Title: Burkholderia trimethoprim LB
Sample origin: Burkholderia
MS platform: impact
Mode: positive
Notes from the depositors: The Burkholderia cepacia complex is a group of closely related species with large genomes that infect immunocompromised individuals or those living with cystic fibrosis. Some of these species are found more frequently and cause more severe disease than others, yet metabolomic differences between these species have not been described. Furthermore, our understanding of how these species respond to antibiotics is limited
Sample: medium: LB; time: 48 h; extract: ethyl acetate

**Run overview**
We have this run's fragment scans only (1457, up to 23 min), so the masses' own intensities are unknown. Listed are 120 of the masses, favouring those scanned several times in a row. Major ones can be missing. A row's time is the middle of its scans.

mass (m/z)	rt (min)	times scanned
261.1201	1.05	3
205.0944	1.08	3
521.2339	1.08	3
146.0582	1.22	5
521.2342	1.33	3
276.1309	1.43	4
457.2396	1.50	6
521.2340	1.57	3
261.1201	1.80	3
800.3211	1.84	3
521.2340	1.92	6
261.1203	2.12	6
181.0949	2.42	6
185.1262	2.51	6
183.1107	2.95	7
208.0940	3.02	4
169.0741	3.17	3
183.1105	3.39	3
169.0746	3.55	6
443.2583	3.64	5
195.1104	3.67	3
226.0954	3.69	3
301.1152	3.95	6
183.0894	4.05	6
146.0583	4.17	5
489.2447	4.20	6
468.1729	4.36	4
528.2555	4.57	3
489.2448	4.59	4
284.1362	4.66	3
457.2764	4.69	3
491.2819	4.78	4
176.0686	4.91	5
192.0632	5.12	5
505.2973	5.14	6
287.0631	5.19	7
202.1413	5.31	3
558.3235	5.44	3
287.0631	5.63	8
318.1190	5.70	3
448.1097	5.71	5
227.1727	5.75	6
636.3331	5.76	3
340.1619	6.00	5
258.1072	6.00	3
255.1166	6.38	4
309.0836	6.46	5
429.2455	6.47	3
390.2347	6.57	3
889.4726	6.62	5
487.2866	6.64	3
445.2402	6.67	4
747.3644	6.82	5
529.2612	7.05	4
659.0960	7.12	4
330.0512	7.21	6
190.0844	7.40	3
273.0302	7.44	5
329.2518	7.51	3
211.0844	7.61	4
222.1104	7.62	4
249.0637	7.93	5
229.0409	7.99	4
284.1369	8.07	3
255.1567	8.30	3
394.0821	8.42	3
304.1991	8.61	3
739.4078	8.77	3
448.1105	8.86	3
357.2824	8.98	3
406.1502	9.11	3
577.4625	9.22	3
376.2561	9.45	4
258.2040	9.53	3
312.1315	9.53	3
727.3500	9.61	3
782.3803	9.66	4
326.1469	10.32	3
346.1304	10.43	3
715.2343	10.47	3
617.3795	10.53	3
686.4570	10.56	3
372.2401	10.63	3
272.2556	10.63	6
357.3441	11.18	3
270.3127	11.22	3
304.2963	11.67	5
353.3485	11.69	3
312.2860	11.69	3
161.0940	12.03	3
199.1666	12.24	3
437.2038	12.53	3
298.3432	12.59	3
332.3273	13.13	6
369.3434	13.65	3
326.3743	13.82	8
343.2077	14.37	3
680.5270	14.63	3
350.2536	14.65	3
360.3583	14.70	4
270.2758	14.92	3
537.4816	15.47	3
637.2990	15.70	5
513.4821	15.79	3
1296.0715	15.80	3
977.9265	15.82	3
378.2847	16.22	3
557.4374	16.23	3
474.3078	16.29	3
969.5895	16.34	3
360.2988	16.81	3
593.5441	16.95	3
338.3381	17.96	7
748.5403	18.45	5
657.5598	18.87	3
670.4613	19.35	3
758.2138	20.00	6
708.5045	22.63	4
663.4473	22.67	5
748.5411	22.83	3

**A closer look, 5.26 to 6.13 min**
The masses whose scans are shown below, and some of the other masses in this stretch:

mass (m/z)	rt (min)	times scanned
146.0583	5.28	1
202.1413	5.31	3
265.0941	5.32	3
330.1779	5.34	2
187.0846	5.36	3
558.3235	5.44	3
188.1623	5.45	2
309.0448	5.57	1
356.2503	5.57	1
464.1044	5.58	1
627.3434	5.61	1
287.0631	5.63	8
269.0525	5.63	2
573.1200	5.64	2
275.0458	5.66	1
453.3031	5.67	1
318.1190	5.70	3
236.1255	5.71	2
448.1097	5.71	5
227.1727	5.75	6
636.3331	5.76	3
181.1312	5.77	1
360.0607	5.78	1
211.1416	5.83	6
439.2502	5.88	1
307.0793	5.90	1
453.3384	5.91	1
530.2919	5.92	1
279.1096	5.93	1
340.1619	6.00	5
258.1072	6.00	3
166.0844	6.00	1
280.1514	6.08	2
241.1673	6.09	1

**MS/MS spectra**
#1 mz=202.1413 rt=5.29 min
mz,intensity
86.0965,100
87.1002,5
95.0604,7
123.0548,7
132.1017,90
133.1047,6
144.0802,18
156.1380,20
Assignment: Likely formula C10H19NO3 ([M+H]+, ion C10H20NO3+). Estimated probability 0.97.
Fragment ions:
- m/z 86.0965 C5H12N+
- m/z 132.1017 C6H14NO2+ (C4H6O lost)
- m/z 156.1380 C9H18NO+ (CH2O2 lost)

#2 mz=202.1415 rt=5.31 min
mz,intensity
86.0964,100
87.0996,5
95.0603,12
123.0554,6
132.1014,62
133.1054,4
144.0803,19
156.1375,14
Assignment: Likely formula C10H19NO3 ([M+H]+, ion C10H20NO3+). Estimated probability 0.97.
Fragment ions:
- m/z 86.0964 C5H12N+
- m/z 132.1014 C6H14NO2+ (C4H6O lost)
- m/z 156.1375 C9H18NO+ (CH2O2 lost)

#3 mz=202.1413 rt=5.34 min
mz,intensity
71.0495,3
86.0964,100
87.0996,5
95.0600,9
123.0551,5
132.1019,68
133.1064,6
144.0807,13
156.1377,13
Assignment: Likely formula C10H19NO3 ([M+H]+, ion C10H20NO3+). Estimated probability 0.98. Class: Carboxylic acids and derivatives.
Fragment ions:
- m/z 86.0964 C5H12N+
- m/z 132.1019 C6H14NO2+ (C4H6O lost)
- m/z 156.1377 C9H18NO+ (CH2O2 lost)

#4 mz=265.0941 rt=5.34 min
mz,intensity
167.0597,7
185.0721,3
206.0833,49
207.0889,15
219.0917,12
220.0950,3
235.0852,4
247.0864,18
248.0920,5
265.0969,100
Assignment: [M+H]+ of C16H12N2O2, probably Perlolyrine, OCc1ccc(-c2nccc3c2[nH]c2ccccc23)o1. Estimated probability 0.74.
Chance of each structure for C16H12N2O2 [M+H]+:
- 0.74 Perlolyrine, OCc1ccc(-c2nccc3c2[nH]c2ccccc23)o1
- 0.26 none of these
Fragment ions:
- m/z 167.0597 C11H7N2+ from *c1nccc2c1[nH]c1ccccc12
- m/z 206.0833 C14H10N2+•
- m/z 219.0917 C15H11N2+ (CH2O2 lost)
- m/z 235.0852 C15H11N2O+ (CH2O lost)
- m/z 247.0864 C16H11N2O+ (H2O lost)
- m/z 265.0969 precursor

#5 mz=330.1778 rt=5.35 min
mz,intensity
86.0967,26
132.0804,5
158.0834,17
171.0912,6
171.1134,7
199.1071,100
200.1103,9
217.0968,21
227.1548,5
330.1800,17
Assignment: Best ion formula, uncertain: C18H24N3O3+. Estimated probability 0.55.
Fragment ions:
- m/z 86.0967 C5H12N+
- m/z 132.0804 C9H10N+
- m/z 158.0834 C10H10N2+•
- m/z 171.0912 C11H11N2+
- m/z 171.1134 C8H15N2O2+
- m/z 199.1071 C9H15N2O3+
- m/z 217.0968 C12H13N2O2+
- m/z 227.1548 C15H19N2+
- m/z 330.1800 precursor

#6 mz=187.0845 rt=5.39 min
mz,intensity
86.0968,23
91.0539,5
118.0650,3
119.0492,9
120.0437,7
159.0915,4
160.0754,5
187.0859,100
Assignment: Likely formula C11H10N2O ([M+H]+, ion C11H11N2O+). Estimated probability 0.71.
Chance of each structure for C11H10N2O [M+H]+:
- 0.06 4-(2-methylpyrimidin-4-yl)phenol, Cc1nccc(-c2ccc(O)cc2)n1
- 0.05 2-(6-methylpyrimidin-4-yl)phenol, Cc1cc(-c2ccccc2O)ncn1
- 0.03 Cc1cnc(-c2ccc(O)cc2)cn1 (in silico)
- 0.86 none of these
Fragment ions:
- m/z 91.0539 C7H7+ (C4H4N2O lost)
- m/z 118.0650 C8H8N+ (C3H3NO lost)
- m/z 119.0492 C8H7O+ (C3H4N2 lost)
- m/z 120.0437 C7H6NO+ (C4H5N lost)
- m/z 159.0915 C10H11N2+ (CO lost)
- m/z 160.0754 C10H10NO+ (HCN lost)
- m/z 187.0859 precursor

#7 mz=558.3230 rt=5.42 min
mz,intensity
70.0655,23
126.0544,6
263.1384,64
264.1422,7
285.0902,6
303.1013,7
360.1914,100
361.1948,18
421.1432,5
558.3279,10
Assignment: Likely CC(C)C(N)C(=O)NC(C(=O)N1CCCC1C(=O)N1CCCC1C(=O)NC(Cc1ccccc1)C(=O)O)C(C)C or a close isomer (C29H43N5O6, [M+H]+). Estimated probability 0.79. Class: Polypeptides.
Fragment ions:
- m/z 70.0655 C4H8N+
- m/z 126.0544 C6H8NO2+
- m/z 263.1384 C14H19N2O3+
- m/z 285.0902 C20H13O2+
- m/z 303.1013 C20H15O3+
- m/z 360.1914 C19H26N3O4+
- m/z 558.3279 precursor

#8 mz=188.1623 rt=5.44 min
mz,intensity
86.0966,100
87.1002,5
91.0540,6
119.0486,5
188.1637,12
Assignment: Likely formula C10H21NO2 ([M+H]+, ion C10H22NO2+). Estimated probability 0.98.
Fragment ions:
- m/z 86.0966 C5H12N+
- m/z 91.0540 C7H7+
- m/z 188.1637 precursor

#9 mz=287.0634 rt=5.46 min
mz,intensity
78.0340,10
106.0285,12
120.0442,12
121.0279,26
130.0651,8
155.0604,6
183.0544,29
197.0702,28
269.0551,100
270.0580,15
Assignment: Likely formula C14H10N2O5 ([M+H]+, ion C14H11N2O5+). Estimated probability 0.88. Class: Benzene and substituted derivatives.
Fragment ions:
- m/z 78.0340 C5H4N+
- m/z 106.0285 C6H4NO+
- m/z 120.0442 C7H6NO+
- m/z 121.0279 C7H5O2+
- m/z 130.0651 C9H8N+
- m/z 155.0604 C10H7N2+
- m/z 183.0544 C11H7N2O+
- m/z 197.0702 C12H9N2O+ (C2H2O4 lost)
- m/z 269.0551 C14H9N2O4+ (H2O lost)

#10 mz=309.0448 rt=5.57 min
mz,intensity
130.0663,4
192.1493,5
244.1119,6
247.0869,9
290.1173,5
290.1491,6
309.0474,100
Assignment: Elutes with scan 9, and together they fit one molecule, C14H10N2O5, as [M+H]+ there and [M+Na]+ here. That would make the ion C14H10N2NaO5+.

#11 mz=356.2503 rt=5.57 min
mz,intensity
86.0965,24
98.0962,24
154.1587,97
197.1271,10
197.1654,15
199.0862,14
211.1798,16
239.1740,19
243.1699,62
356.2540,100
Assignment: Likely formula C18H33N3O4 ([M+H]+, ion C18H34N3O4+). Estimated probability 0.78. Class: Carboxylic acids and derivatives.
Fragment ions:
- m/z 86.0965 C5H12N+
- m/z 98.0962 C6H12N+
- m/z 154.1587 C10H20N+
- m/z 197.1654 C11H21N2O+
- m/z 211.1798 C12H23N2O+
- m/z 239.1740 C13H23N2O2+
- m/z 243.1699 C12H23N2O3+
- m/z 356.2540 precursor

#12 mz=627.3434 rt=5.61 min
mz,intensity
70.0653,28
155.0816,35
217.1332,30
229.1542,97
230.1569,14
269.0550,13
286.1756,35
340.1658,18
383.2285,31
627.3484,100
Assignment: Tentatively Isoleucine, L-prolyl-phenylalanyl-prolylglycyl-prolyl-, CCC(C)C(NC(=O)C1CCCN1C(=O)CNC(=O)C1CCCN1C(=O)C(Cc1ccccc1)NC(=O)C1CCCN1)C(=O)O or a related isomer (C32H46N6O7, [M+H]+). Estimated probability 0.69. Class: Polypeptides.
Fragment ions:
- m/z 70.0653 C4H8N+
- m/z 155.0816 C7H11N2O2+
- m/z 217.1332 C13H17N2O+
- m/z 229.1542 C11H21N2O3+
- m/z 269.0550 C14H9N2O4+
- m/z 286.1756 C13H24N3O4+
- m/z 340.1658 C19H22N3O3+
- m/z 383.2285 C18H31N4O5+
- m/z 627.3484 precursor

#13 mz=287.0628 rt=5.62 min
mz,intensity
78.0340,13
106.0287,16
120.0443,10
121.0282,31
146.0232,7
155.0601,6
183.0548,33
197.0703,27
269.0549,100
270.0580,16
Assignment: Likely formula C14H10N2O5 ([M+H]+, ion C14H11N2O5+). Estimated probability 0.88. Class: Benzene and substituted derivatives.
Fragment ions:
- m/z 78.0340 C5H4N+
- m/z 106.0287 C6H4NO+
- m/z 120.0443 C7H6NO+
- m/z 121.0282 C7H5O2+
- m/z 155.0601 C10H7N2+
- m/z 183.0548 C11H7N2O+
- m/z 197.0703 C12H9N2O+ (C2H2O4 lost)
- m/z 269.0549 C14H9N2O4+ (H2O lost)

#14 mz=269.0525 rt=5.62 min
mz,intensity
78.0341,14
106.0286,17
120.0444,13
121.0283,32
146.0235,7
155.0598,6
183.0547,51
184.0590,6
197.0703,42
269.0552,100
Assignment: Comes out with scan 9, and the two masses fit one molecule, C14H10N2O5, as [M+H]+ there and [M+H-H2O]+ here. That would make the ion C14H9N2O4+.
Fragment ions:
- m/z 78.0341 C5H4N+
- m/z 106.0286 C6H4NO+
- m/z 121.0283 C7H5O2+
- m/z 155.0598 C10H7N2+
- m/z 183.0547 C11H7N2O+ (C3H2O3 lost)
- m/z 197.0703 C12H9N2O+ (C2O3 lost)
- m/z 269.0552 precursor

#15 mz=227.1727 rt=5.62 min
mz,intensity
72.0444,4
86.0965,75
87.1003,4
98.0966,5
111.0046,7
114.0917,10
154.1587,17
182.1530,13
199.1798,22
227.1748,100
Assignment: Ion formula C12H23N2O2+; adduct and structure open. Estimated probability 1.00. Class: Carboxylic acids and derivatives.
Fragment ions:
- m/z 72.0444 C3H6NO+
- m/z 86.0965 C5H12N+
- m/z 98.0966 C6H12N+
- m/z 114.0917 C6H12NO+
- m/z 154.1587 C10H20N+ (C2H3NO2 lost)
- m/z 182.1530 C11H20NO+ (CH3NO lost)
- m/z 199.1798 C11H23N2O+ (CO lost)
- m/z 227.1748 precursor

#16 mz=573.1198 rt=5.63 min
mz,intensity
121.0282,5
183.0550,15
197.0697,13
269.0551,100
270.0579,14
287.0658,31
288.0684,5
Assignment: Comes out with scan 9, and together they fit one molecule, C14H10N2O5, as [M+H]+ there and [2M+H]+ here. So this ion is probably C28H21N4O10+.
Fragment ions:
- m/z 121.0282 C7H5O2+
- m/z 183.0550 C11H7N2O+
- m/z 197.0697 C12H9N2O+
- m/z 269.0551 C14H9N2O4+
- m/z 287.0658 C14H11N2O5+

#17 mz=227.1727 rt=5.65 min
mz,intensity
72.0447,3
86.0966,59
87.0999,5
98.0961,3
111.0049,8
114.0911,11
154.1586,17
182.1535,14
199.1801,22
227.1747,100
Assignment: Ion formula C12H23N2O2+; adduct and structure open. Estimated probability 1.00.
Fragment ions:
- m/z 72.0447 C3H6NO+
- m/z 86.0966 C5H12N+
- m/z 98.0961 C6H12N+
- m/z 114.0911 C6H12NO+
- m/z 154.1586 C10H20N+ (C2H3NO2 lost)
- m/z 182.1535 C11H20NO+ (CH3NO lost)
- m/z 199.1801 C11H23N2O+ (CO lost)
- m/z 227.1747 precursor

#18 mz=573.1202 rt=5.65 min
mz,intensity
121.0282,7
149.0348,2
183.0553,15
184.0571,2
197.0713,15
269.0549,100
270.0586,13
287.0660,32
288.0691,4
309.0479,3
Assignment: Elutes with scan 9, and together they fit one molecule, C14H10N2O5, as [M+H]+ there and [2M+H]+ here. The ion is then C28H21N4O10+.
Fragment ions:
- m/z 121.0282 C7H5O2+
- m/z 183.0553 C11H7N2O+
- m/z 197.0713 C12H9N2O+
- m/z 269.0549 C14H9N2O4+
- m/z 287.0660 C14H11N2O5+

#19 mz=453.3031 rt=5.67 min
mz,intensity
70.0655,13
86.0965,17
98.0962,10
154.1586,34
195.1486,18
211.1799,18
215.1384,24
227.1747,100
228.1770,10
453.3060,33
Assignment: Likely formula C23H40N4O5 ([M+H]+, ion C23H41N4O5+). Estimated probability 0.70.
Fragment ions:
- m/z 70.0655 C4H8N+
- m/z 86.0965 C5H12N+
- m/z 98.0962 C6H12N+
- m/z 154.1586 C10H20N+
- m/z 195.1486 C11H19N2O+
- m/z 211.1799 C12H23N2O+
- m/z 215.1384 C10H19N2O3+
- m/z 227.1747 C12H23N2O2+
- m/z 453.3060 precursor

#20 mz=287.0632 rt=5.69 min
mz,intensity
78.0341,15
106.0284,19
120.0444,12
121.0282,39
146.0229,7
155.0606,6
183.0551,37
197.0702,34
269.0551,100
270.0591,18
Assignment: Ion formula C14H11N2O5+; adduct and structure open. Estimated probability 1.00.
Fragment ions:
- m/z 78.0341 C5H4N+
- m/z 106.0284 C6H4NO+
- m/z 120.0444 C7H6NO+
- m/z 121.0282 C7H5O2+
- m/z 155.0606 C10H7N2+
- m/z 183.0551 C11H7N2O+
- m/z 197.0702 C12H9N2O+ (C2H2O4 lost)
- m/z 269.0551 C14H9N2O4+ (H2O lost)

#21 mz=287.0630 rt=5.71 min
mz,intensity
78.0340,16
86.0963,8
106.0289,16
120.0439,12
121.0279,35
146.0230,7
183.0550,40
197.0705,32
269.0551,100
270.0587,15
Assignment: Ion formula C14H11N2O5+; adduct and structure open. Estimated probability 1.00. Class: Benzene and substituted derivatives.
Fragment ions:
- m/z 78.0340 C5H4N+
- m/z 106.0289 C6H4NO+
- m/z 120.0439 C7H6NO+
- m/z 121.0279 C7H5O2+
- m/z 183.0550 C11H7N2O+
- m/z 197.0705 C12H9N2O+ (C2H2O4 lost)
- m/z 269.0551 C14H9N2O4+ (H2O lost)

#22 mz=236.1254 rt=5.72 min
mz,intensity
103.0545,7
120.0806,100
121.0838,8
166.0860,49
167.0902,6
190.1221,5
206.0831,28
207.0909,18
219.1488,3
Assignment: [M+H]+ of C13H17NO3; best candidate, uncertain: Phe-C4:0, CCCC(=O)NC(Cc1ccccc1)C(=O)O. Estimated probability 0.52. Class: Carboxylic acids and derivatives.
Chance of each structure for C13H17NO3 [M+H]+:
- 0.52 Phe-C4:0, CCCC(=O)NC(Cc1ccccc1)C(=O)O
- 0.18 2-(2-methylpropanoylamino)-3-phenylpropanoic acid, CC(C)C(=O)NC(Cc1ccccc1)C(=O)O
- 0.30 none of these
Fragment ions:
- m/z 103.0545 C8H7+
- m/z 120.0806 C8H10N+
- m/z 166.0860 C9H12NO2+ (C4H6O lost)
- m/z 190.1221 C12H16NO+ (CH2O2 lost)

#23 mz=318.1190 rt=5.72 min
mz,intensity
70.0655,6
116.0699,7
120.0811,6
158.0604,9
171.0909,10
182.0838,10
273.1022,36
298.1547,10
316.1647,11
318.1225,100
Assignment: Best ion formula, uncertain: C19H16N3O2+. This scan alone may not settle the call. Estimated probability 0.58.
Fragment ions:
- m/z 70.0655 C4H8N+
- m/z 120.0811 C8H10N+
- m/z 158.0604 C10H8NO+
- m/z 171.0909 C11H11N2+
- m/z 182.0838 C12H10N2+•
- m/z 273.1022 C18H13N2O+ (CH3NO lost)
- m/z 318.1225 precursor

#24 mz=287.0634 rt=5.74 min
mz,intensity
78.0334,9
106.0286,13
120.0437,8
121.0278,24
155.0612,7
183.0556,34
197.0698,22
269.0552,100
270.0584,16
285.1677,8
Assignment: Likely formula C14H10N2O5 ([M+H]+, ion C14H11N2O5+). Estimated probability 0.88.
Fragment ions:
- m/z 78.0334 C5H4N+
- m/z 106.0286 C6H4NO+
- m/z 120.0437 C7H6NO+
- m/z 121.0278 C7H5O2+
- m/z 155.0612 C10H7N2+
- m/z 183.0556 C11H7N2O+
- m/z 197.0698 C12H9N2O+ (C2H2O4 lost)
- m/z 269.0552 C14H9N2O4+ (H2O lost)

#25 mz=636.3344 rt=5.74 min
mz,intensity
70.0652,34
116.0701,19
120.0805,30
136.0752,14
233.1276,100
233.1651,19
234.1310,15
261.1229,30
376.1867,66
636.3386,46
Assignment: Likely formula C34H45N5O7 ([M+H]+, ion C34H46N5O7+). Estimated probability 0.98.
Chance of each structure for C34H45N5O7 [M+H]+:
- 0.07 CCC(C)C(NC(=O)C(N)Cc1ccccc1)C(=O)N1CCCC1C(=O)NC(Cc1ccc(O)cc1)C(=O)N1CCCC1C(=O)O (in silico)
- 0.03 CC(C)CC(NC(=O)C(N)Cc1ccccc1)C(=O)N1CCCC1C(=O)NC(Cc1ccc(O)cc1)C(=O)N1CCCC1C(=O)O (in silico)
- 0.90 none of these
Fragment ions:
- m/z 70.0652 C4H8N+
- m/z 116.0701 C5H10NO2+
- m/z 120.0805 C8H10N+
- m/z 136.0752 C8H10NO+
- m/z 233.1276 C13H17N2O2+
- m/z 233.1651 C14H21N2O+
- m/z 261.1229 C14H17N2O3+
- m/z 376.1867 C19H26N3O5+
- m/z 636.3386 precursor

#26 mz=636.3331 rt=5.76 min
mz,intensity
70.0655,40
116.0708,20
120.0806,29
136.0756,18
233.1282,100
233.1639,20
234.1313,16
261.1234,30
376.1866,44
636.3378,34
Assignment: Likely formula C34H45N5O7 ([M+H]+, ion C34H46N5O7+). Estimated probability 0.99.
Chance of each structure for C34H45N5O7 [M+H]+:
- 0.07 CCC(C)C(NC(=O)C(N)Cc1ccccc1)C(=O)N1CCCC1C(=O)NC(Cc1ccc(O)cc1)C(=O)N1CCCC1C(=O)O (in silico)
- 0.03 CC(C)CC(NC(=O)C(N)Cc1ccccc1)C(=O)N1CCCC1C(=O)NC(Cc1ccc(O)cc1)C(=O)N1CCCC1C(=O)O (in silico)
- 0.90 none of these
Fragment ions:
- m/z 70.0655 C4H8N+
- m/z 116.0708 C5H10NO2+
- m/z 120.0806 C8H10N+
- m/z 136.0756 C8H10NO+
- m/z 233.1282 C13H17N2O2+
- m/z 233.1639 C14H21N2O+
- m/z 261.1234 C14H17N2O3+
- m/z 376.1866 C19H26N3O5+
- m/z 636.3378 precursor

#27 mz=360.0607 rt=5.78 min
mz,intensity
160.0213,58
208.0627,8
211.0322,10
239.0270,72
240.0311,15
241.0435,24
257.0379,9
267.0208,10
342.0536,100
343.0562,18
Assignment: Likely formula C16H13N3O5S ([M+H]+, ion C16H14N3O5S+). Estimated probability 0.99. Class: Carboxylic acids and derivatives.
Chance of each structure for C16H13N3O5S [M+H]+:
- 0.49 Indolokine A8, O=C(O)CNC(=O)C1=NC(C(=O)O)=C(c2c[nH]c3ccccc23)SC1
- 0.51 none of these
Fragment ions:
- m/z 160.0213 C9H6NS+
- m/z 211.0322 C12H7N2S+
- m/z 239.0270 C13H7N2OS+
- m/z 241.0435 C13H9N2OS+
- m/z 257.0379 C13H9N2O2S+
- m/z 342.0536 C16H12N3O4S+ (H2O lost)

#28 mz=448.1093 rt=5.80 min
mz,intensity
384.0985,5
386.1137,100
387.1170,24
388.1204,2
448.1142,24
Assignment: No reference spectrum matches. Ranked ion formulas (unconfirmed): C18H23N3NaO7S+, score 0.12.

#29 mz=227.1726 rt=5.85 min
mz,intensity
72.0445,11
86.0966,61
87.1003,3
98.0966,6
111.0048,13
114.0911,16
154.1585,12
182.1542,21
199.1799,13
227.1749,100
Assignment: Ion formula C12H23N2O2+; adduct and structure open. Estimated probability 1.00.
Fragment ions:
- m/z 72.0445 C3H6NO+
- m/z 86.0966 C5H12N+
- m/z 98.0966 C6H12N+
- m/z 114.0911 C6H12NO+
- m/z 154.1585 C10H20N+ (C2H3NO2 lost)
- m/z 182.1542 C11H20NO+ (CH3NO lost)
- m/z 199.1799 C11H23N2O+ (CO lost)
- m/z 227.1749 precursor

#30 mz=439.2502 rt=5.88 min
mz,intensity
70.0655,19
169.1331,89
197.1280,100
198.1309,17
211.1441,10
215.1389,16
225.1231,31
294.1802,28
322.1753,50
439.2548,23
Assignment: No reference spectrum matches. Ranked ion formulas (unconfirmed): C21H35N4O6+, score 0.17. Low-mass fragments fit 70.0655 C4H8N+. Often a marker: 70.0655 (proline immonium); isomers are possible.

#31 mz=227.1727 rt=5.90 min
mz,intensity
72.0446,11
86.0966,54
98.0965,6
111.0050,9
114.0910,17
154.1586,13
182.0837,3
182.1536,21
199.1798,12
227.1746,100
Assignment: Ion formula C12H23N2O2+; adduct and structure open. Estimated probability 1.00. Class: Carboxylic acids and derivatives.
Fragment ions:
- m/z 72.0446 C3H6NO+
- m/z 86.0966 C5H12N+
- m/z 98.0965 C6H12N+
- m/z 114.0910 C6H12NO+
- m/z 154.1586 C10H20N+ (C2H3NO2 lost)
- m/z 182.1536 C11H20NO+ (CH3NO lost)
- m/z 199.1798 C11H23N2O+ (CO lost)
- m/z 227.1746 precursor

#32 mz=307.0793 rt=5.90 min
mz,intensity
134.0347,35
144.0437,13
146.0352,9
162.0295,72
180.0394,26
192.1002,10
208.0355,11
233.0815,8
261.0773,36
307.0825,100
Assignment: Likely formula C16H10N4O3 ([M+H]+, ion C16H11N4O3+). Estimated probability 0.94.
Fragment ions:
- m/z 134.0347 C6H4N3O+
- m/z 144.0437 C9H6NO+
- m/z 146.0352 C7H4N3O+
- m/z 162.0295 C7H4N3O2+
- m/z 180.0394 C7H6N3O3+
- m/z 233.0815 C14H9N4+ (C2H2O3 lost)
- m/z 261.0773 C15H9N4O+ (CH2O2 lost)
- m/z 307.0825 precursor

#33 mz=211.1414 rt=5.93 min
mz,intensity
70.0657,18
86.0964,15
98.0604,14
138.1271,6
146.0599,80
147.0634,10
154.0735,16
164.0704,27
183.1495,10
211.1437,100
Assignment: Ion formula C11H19N2O2+; adduct and structure open.

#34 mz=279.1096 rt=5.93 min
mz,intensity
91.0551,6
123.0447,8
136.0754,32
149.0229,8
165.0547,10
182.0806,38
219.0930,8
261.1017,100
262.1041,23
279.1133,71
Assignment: Best ion formula, uncertain: C17H15N2O2+. Estimated probability 0.52.
Fragment ions:
- m/z 91.0551 C7H7+
- m/z 123.0447 C7H7O2+
- m/z 136.0754 C8H10NO+
- m/z 261.1017 C17H13N2O+ (H2O lost)
- m/z 279.1133 precursor

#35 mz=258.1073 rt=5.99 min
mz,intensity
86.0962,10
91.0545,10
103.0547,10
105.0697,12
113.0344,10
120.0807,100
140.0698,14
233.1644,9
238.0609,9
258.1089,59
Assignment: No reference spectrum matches. Ranked ion formulas (unconfirmed): C10H16N3O5+, score 0.08. Low-mass fragments fit 120.0807 C8H10N+, 113.0344 C4H5N2O2+, 105.0697 C8H9+, 103.0547 C8H7+, 91.0545 C7H7+, 86.0962 C5H12N+. Often a marker: 120.0807 (phenylalanine immonium); isomers are possible.

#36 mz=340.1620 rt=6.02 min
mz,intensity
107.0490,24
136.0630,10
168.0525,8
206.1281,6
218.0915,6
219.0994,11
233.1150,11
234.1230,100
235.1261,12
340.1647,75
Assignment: Likely formula C19H21N3O3 ([M+H]+, ion C19H22N3O3+). Estimated probability 0.81.
Fragment ions:
- m/z 107.0490 C7H7O+
- m/z 206.1281 C11H16N3O+
- m/z 218.0915 C11H12N3O2+
- m/z 219.0994 C11H13N3O2+•
- m/z 233.1150 C12H15N3O2+•
- m/z 234.1230 C12H16N3O2+
- m/z 340.1647 precursor

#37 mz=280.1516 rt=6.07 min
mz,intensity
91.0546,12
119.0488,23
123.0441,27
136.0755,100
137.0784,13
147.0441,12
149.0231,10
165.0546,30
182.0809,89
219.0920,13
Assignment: [M+H]+ of C15H21NO4; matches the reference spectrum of CCCCCC(=O)NC(Cc1ccc(O)cc1)C(=O)O.
Fragment ions:
- m/z 91.0546 C7H7+ benzyl/tropylium
- m/z 119.0488 C8H7O+
- m/z 123.0441 C7H7O2+
- m/z 136.0755 C8H10NO+ tyrosine immonium
- m/z 147.0441 C9H7O2+
- m/z 165.0546 C9H9O3+ from *C(Cc1ccc(O)cc1)C(=O)O
- m/z 182.0809 C9H12NO3+ (C6H10O lost)

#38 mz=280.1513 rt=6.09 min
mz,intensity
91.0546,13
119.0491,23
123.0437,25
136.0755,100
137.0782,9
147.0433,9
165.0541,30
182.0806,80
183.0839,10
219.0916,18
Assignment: Ion formula C15H22NO4+; adduct and structure open. Estimated probability 1.00. Class: Carboxylic acids and derivatives.
Fragment ions:
- m/z 91.0546 C7H7+
- m/z 119.0491 C8H7O+
- m/z 123.0437 C7H7O2+
- m/z 136.0755 C8H10NO+
- m/z 147.0433 C9H7O2+
- m/z 165.0541 C9H9O3+
- m/z 182.0806 C9H12NO3+ (C6H10O lost)

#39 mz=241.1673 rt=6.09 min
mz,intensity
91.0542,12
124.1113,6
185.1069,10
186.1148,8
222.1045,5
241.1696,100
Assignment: Ion formula C16H21N2+; adduct and structure open. Estimated probability 0.99.
Fragment ions:
- m/z 91.0542 C7H7+
- m/z 124.1113 C8H14N+
- m/z 185.1069 C12H13N2+ (C4H8 lost)
- m/z 186.1148 C12H14N2+•
- m/z 241.1696 precursor

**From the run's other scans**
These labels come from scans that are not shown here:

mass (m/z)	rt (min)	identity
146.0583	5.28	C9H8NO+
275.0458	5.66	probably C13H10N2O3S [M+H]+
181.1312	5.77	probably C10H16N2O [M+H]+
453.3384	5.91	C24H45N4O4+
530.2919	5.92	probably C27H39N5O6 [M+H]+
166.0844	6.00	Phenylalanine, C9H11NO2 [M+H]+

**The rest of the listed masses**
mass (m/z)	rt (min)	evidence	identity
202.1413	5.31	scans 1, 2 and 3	probably C10H19NO3 [M+H]+
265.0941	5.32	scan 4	likely Perlolyrine, C16H12N2O2 [M+H]+
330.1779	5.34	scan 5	tentatively C18H24N3O3+
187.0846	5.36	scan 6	probably C11H10N2O [M+H]+
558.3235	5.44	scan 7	likely CC(C)C(N)C(=O)NC(C(=O)N1CCCC1C(=O)N1CCCC1C(=O)NC(Cc1ccccc1)C(=O)O)C(C)C or an isomer, C29H43N5O6 [M+H]+
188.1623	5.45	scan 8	probably C10H21NO2 [M+H]+
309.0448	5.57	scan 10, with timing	probably [M+Na]+ of the molecule that gives 287.0631 (C14H10N2O5)
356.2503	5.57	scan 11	probably C18H33N3O4 [M+H]+
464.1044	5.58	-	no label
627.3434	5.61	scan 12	tentatively Isoleucine, L-prolyl-phenylalanyl-prolylglycyl-prolyl- or an isomer, C32H46N6O7 [M+H]+
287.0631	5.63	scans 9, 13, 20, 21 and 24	probably C14H10N2O5 [M+H]+
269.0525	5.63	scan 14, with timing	probably [M+H-H2O]+ of the molecule that gives 287.0631 (C14H10N2O5)
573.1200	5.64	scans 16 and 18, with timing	probably [2M+H]+ of the molecule that gives 287.0631 (C14H10N2O5)
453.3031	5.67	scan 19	probably C23H40N4O5 [M+H]+
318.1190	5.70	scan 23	tentatively C19H16N3O2+
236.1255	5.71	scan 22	tentatively Phe-C4:0, C13H17NO3 [M+H]+
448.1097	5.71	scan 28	no label
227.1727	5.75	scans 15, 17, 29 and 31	C12H23N2O2+
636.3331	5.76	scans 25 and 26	probably C34H45N5O7 [M+H]+
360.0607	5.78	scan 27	probably C16H13N3O5S [M+H]+
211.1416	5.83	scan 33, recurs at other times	probably C11H19N2O2+ (perhaps background, or a peak's tail)
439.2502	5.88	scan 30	no label
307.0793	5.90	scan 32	probably C16H10N4O3 [M+H]+
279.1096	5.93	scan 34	tentatively C17H15N2O2+
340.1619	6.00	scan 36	probably C19H21N3O3 [M+H]+
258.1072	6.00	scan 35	no label
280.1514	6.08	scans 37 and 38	putatively CCCCCC(=O)NC(Cc1ccc(O)cc1)C(=O)O, C15H21NO4 [M+H]+
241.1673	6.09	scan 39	C16H21N2+

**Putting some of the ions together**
- At 5.63 min, 4 masses probably come from one molecule, C14H10N2O5: 287.0631 [M+H]+, 309.0448 [M+Na]+, 269.0525 [M+H-H2O]+ and 573.1200 [2M+H]+.